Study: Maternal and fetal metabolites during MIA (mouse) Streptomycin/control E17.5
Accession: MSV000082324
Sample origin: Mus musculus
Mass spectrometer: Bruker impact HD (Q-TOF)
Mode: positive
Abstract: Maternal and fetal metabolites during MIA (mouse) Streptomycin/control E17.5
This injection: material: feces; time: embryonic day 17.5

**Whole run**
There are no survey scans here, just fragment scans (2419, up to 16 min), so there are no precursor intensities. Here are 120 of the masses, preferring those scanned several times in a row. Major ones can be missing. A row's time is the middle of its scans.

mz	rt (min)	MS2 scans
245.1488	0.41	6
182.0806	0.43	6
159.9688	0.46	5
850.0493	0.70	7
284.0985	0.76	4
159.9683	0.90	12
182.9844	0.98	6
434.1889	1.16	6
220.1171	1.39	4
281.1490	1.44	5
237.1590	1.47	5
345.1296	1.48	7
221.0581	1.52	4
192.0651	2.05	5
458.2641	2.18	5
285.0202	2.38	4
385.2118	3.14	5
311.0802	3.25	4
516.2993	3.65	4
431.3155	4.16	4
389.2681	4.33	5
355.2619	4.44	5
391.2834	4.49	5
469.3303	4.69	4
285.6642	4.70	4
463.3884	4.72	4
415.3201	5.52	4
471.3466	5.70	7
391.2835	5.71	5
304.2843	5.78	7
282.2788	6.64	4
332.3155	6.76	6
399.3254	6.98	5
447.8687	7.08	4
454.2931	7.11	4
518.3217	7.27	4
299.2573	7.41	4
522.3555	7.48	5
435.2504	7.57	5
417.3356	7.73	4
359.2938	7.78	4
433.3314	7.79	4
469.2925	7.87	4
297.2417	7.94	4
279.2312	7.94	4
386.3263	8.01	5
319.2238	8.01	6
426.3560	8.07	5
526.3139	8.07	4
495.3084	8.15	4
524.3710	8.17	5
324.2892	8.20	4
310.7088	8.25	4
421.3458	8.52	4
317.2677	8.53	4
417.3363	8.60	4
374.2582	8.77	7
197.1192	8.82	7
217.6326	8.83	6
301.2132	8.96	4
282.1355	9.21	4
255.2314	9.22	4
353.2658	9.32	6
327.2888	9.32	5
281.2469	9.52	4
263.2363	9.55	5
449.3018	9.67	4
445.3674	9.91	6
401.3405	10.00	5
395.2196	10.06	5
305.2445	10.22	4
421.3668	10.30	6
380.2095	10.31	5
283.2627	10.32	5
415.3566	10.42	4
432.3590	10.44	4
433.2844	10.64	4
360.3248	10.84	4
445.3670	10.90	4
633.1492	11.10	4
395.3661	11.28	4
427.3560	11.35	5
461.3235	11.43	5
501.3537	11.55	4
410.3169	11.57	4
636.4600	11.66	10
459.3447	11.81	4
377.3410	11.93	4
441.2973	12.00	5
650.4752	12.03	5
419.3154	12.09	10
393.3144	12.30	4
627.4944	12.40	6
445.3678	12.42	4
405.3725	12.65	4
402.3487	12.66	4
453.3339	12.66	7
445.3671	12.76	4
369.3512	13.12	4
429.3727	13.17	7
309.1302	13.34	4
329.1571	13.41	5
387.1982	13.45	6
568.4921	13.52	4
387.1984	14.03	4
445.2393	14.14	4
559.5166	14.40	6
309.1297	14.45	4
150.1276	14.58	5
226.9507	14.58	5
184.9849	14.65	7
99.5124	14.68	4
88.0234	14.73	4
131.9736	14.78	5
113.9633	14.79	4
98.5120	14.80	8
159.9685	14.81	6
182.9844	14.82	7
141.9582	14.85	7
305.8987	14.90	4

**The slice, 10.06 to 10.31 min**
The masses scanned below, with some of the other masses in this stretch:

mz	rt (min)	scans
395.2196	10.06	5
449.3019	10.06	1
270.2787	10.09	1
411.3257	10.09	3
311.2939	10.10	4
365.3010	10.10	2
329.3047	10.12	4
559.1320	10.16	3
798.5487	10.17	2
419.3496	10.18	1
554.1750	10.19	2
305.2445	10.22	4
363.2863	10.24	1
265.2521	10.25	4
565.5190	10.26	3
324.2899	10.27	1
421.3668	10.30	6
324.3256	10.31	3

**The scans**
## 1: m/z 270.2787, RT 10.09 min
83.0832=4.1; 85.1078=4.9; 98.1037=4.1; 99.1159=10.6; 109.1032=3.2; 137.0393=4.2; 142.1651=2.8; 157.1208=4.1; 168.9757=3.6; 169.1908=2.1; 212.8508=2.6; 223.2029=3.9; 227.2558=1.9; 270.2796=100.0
Best ion formula, uncertain: C17H36NO+.

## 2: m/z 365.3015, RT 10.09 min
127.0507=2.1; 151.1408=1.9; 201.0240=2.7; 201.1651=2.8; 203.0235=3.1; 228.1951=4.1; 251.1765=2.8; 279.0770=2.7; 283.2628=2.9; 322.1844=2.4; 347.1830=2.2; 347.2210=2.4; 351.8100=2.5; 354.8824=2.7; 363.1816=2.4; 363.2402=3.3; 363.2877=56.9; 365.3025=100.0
Best ion formula, uncertain: C21H42NaO3+. A better scan would help confirm this.

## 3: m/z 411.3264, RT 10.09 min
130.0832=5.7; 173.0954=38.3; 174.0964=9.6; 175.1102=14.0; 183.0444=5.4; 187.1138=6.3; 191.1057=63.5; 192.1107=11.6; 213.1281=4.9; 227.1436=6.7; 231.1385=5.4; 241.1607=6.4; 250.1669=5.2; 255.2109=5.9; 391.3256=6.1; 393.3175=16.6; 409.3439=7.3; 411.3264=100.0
Best ion formula, uncertain: C28H43O2+. Class: Steroids and steroid derivatives.
Peaks:
  411.3264 = C28H43O2+ precursor
  255.2109 = C19H27+ (loss of C9H16O2)
  191.1057 = C12H15O2+
  173.0954 = C12H13O+

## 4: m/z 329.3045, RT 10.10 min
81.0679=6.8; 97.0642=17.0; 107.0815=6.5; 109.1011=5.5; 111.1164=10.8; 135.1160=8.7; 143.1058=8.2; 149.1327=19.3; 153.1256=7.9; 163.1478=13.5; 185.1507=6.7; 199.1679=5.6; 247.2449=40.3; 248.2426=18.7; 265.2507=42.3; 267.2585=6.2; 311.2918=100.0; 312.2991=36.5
Composition C20H41O3+; not identified further. A better scan would help confirm this.

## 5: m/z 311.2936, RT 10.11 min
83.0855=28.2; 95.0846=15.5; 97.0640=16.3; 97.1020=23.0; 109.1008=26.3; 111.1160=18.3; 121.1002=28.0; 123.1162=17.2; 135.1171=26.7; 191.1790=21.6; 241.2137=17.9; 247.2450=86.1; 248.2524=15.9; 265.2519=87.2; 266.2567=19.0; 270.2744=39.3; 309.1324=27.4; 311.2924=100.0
Likely formula C20H38O2 ([M+H]+, ion C20H39O2+).

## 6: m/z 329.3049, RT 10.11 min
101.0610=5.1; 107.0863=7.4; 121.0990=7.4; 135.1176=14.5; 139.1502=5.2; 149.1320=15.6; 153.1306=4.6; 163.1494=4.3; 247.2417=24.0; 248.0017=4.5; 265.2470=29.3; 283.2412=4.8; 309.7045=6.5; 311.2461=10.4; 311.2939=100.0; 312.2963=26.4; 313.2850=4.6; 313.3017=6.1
Composition C20H41O3+; not identified further. A better scan would help confirm this.
Ranked candidates for C20H40O3 [M+H]+:
  Glycol stearate, CCCCCCCCCCCCCCCCCC(=O)OCCO, p=0.27
  3-hydroxyeicosanoate, CCCCCCCCCCCCCCCCCC(O)CC(=O)O, p=0.05
  none of these, p=0.68
Peaks:
  311.2939 = C20H39O2+ (loss of H2O)
  247.2417 = C18H31+
  149.1320 = C11H17+

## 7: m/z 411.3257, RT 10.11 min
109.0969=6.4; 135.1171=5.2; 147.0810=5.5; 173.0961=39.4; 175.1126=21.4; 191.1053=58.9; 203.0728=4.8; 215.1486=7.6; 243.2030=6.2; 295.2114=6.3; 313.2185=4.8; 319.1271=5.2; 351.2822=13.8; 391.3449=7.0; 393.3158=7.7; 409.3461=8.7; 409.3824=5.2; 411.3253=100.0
Composition C28H43O2+; not identified further. Class: Steroids and steroid derivatives.
Peaks:
  411.3253 = C28H43O2+ precursor
  191.1053 = C12H15O2+
  173.0961 = C12H13O+
  147.0810 = C10H11O+
  135.1171 = C10H15+

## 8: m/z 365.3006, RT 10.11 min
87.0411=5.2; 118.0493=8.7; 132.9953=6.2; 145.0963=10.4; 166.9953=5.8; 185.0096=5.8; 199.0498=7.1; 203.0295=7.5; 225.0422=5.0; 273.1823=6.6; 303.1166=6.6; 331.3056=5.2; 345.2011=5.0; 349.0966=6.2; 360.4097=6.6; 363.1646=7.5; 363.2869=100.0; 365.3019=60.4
Best ion formula, uncertain: C21H42NaO3+. A better scan would help confirm this.

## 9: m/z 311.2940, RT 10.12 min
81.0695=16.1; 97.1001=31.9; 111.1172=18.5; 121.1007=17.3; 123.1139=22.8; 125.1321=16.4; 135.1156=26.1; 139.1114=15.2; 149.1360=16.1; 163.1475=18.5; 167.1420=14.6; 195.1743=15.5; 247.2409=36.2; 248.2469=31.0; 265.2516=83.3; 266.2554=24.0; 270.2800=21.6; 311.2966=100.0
Neutral losses: C2H6O to 265.2516. Low-mass fragments fit 139.1114 C9H15O+, 125.1321 C9H17+, 81.0695 C6H9+. No confident formula. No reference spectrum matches.

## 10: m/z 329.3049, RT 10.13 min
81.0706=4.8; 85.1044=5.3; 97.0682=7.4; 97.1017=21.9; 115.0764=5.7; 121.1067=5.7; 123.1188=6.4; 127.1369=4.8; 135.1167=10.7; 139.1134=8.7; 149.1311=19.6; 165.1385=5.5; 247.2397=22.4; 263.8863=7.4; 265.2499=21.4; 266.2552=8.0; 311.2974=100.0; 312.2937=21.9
Composition C20H41O3+; not identified further. A better scan would help confirm this.

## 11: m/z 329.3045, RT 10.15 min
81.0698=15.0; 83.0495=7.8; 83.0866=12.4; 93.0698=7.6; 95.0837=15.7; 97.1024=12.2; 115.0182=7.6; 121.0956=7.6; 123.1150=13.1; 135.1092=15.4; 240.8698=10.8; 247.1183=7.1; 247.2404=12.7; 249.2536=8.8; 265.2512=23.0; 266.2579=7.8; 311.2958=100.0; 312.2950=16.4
Composition C20H41O3+; not identified further.

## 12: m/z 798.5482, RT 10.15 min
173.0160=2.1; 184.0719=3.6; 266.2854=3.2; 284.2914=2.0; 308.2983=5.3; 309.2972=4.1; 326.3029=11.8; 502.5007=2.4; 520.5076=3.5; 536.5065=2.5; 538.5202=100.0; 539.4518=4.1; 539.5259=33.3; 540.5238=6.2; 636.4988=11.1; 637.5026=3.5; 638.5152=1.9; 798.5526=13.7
Composition C40H81NO12P+; not identified further. Class: Sphingolipids.

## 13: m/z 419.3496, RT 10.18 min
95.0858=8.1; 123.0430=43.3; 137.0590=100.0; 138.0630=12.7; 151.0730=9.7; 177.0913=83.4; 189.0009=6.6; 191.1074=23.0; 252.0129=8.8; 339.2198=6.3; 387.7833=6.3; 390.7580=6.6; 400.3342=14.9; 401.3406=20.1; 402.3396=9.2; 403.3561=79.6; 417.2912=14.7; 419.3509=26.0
Best ion formula, uncertain: C27H47O3+.
Ranked candidates for C27H46O3 [M+H]+:
  1-(3,5-dihydroxyphenyl)henicosan-2-one, CCCCCCCCCCCCCCCCCCCC(=O)Cc1cc(O)cc(O)c1, p=0.09
  Cc1cc(O)cc2c1OC(C)(CCCC(C)CCCC(C)CCCC(C)CO)CC2, p=0.05
  1-(3,4-dihydroxyphenyl)henicosan-4-one, CCCCCCCCCCCCCCCCCC(=O)CCCc1ccc(O)c(O)c1, p=0.04
  none of these, p=0.82
Peaks:
  419.3509 = C27H47O3+ precursor
  401.3406 = C27H45O2+ (loss of H2O)
  177.0913 = C11H13O2+
  137.0590 = C8H9O2+
  123.0430 = C7H7O2+
  95.0858 = C7H11+

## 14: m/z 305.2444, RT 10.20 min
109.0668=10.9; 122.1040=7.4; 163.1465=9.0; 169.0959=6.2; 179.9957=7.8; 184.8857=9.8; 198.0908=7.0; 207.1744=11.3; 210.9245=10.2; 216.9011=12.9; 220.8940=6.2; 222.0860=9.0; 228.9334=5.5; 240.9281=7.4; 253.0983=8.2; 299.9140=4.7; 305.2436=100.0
Composition C18H34NaO2+; not identified further. This ion alone may not settle the call.

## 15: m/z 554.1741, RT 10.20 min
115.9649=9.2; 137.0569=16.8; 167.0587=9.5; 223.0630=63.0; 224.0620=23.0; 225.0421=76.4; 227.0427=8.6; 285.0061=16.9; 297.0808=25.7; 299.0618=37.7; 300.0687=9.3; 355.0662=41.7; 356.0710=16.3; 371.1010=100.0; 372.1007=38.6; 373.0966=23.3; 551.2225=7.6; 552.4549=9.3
Reads as siloxane background ion.

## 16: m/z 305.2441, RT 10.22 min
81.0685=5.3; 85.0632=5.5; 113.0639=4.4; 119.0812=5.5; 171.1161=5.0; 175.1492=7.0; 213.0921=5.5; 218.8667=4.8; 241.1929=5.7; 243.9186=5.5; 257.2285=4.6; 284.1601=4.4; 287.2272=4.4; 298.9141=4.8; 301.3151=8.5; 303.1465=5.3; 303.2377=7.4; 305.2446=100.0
Composition C18H34NaO2+; not identified further. This ion alone may not settle the call.

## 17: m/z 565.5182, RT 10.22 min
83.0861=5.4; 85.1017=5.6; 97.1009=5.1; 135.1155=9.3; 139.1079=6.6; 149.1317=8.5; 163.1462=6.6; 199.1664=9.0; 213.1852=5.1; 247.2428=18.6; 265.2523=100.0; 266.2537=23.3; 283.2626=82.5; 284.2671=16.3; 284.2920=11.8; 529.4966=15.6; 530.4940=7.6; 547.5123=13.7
Composition C36H69O4+; not identified further. A better scan would help confirm this.
Peaks:
  529.4966 = C36H65O2+ (loss of 2 H2O)
  283.2626 = C18H35O2+
  265.2523 = C18H33O+
  213.1852 = C13H25O2+
  149.1317 = C11H17+
  135.1155 = C10H15+
  97.1009 = C7H13+
  85.1017 = C6H13+
  83.0861 = C6H11+

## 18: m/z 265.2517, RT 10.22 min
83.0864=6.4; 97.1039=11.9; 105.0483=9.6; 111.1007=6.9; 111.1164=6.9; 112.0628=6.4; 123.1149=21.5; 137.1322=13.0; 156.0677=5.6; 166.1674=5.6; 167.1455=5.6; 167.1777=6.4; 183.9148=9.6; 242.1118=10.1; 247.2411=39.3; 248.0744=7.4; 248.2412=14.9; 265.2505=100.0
Best ion formula, uncertain: C18H33O+.

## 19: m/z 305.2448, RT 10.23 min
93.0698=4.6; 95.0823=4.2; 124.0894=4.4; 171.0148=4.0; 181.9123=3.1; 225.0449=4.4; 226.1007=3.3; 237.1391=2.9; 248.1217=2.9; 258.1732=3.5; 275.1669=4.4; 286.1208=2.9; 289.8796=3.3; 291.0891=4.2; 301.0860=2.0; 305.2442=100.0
Composition C18H34NaO2+; not identified further. This ion alone may not settle the call.

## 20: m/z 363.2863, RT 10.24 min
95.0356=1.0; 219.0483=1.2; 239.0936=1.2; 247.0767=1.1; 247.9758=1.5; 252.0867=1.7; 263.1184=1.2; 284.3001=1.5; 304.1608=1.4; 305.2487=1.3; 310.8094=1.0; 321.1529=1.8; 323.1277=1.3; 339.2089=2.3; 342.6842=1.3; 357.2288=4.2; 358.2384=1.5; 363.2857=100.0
Best ion formula, uncertain: C21H40NaO3+. This ion alone may not settle the call.

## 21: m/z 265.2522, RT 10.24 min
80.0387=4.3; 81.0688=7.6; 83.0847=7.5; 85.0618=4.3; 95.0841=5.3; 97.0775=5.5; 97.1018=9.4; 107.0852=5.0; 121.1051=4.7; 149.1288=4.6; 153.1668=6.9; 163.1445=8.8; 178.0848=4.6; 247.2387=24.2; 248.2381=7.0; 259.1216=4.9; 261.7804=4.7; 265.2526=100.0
Composition C18H33O+; not identified further.

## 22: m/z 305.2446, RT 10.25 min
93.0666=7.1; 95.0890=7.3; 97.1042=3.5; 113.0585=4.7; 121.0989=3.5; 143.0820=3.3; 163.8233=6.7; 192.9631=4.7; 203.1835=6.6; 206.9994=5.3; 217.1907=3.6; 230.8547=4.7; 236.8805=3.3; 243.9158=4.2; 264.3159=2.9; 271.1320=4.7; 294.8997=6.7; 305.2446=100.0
Composition C18H34NaO2+; not identified further. This ion alone may not settle the call.

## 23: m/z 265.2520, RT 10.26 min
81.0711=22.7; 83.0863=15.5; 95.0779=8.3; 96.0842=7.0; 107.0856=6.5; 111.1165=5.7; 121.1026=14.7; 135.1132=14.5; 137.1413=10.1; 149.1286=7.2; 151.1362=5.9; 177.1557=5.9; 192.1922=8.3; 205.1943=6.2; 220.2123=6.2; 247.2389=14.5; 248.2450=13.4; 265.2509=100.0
Composition C18H33O+; not identified further.

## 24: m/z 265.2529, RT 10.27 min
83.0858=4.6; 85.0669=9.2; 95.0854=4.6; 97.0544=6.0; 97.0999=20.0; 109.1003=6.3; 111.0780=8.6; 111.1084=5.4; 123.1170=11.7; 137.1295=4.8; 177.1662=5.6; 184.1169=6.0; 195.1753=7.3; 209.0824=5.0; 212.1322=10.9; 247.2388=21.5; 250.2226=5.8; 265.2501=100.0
Low-mass fragments fit 123.1170 C9H15+, 109.1003 C8H13+, 95.0854 C7H11+, 83.0858 C6H11+. No confident formula. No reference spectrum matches.

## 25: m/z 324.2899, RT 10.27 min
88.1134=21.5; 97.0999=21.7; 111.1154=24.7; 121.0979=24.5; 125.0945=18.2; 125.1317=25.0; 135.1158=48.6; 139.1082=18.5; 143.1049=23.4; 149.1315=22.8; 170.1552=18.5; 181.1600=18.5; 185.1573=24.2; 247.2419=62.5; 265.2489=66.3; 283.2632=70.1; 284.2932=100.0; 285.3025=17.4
Best ion formula, uncertain: C20H38NO2+. A better scan would help confirm this.

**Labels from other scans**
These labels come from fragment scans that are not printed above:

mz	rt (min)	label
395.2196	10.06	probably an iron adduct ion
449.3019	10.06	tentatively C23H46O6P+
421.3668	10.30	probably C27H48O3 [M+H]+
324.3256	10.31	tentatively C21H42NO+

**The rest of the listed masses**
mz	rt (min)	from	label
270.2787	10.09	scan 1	tentatively C17H36NO+
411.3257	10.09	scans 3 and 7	tentatively C28H43O2+
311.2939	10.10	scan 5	probably C20H38O2 [M+H]+
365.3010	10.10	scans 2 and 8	tentatively C21H42NaO3+
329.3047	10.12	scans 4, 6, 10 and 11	probably C20H41O3+
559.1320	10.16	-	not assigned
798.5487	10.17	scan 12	C40H81NO12P+
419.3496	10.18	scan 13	tentatively C27H47O3+
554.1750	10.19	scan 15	probably a siloxane background ion
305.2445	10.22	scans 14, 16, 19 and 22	probably C18H34NaO2+
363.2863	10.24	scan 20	tentatively C21H40NaO3+
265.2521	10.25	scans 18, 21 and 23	tentatively C18H33O+
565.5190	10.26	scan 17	probably C36H69O4+
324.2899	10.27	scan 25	tentatively C20H38NO2+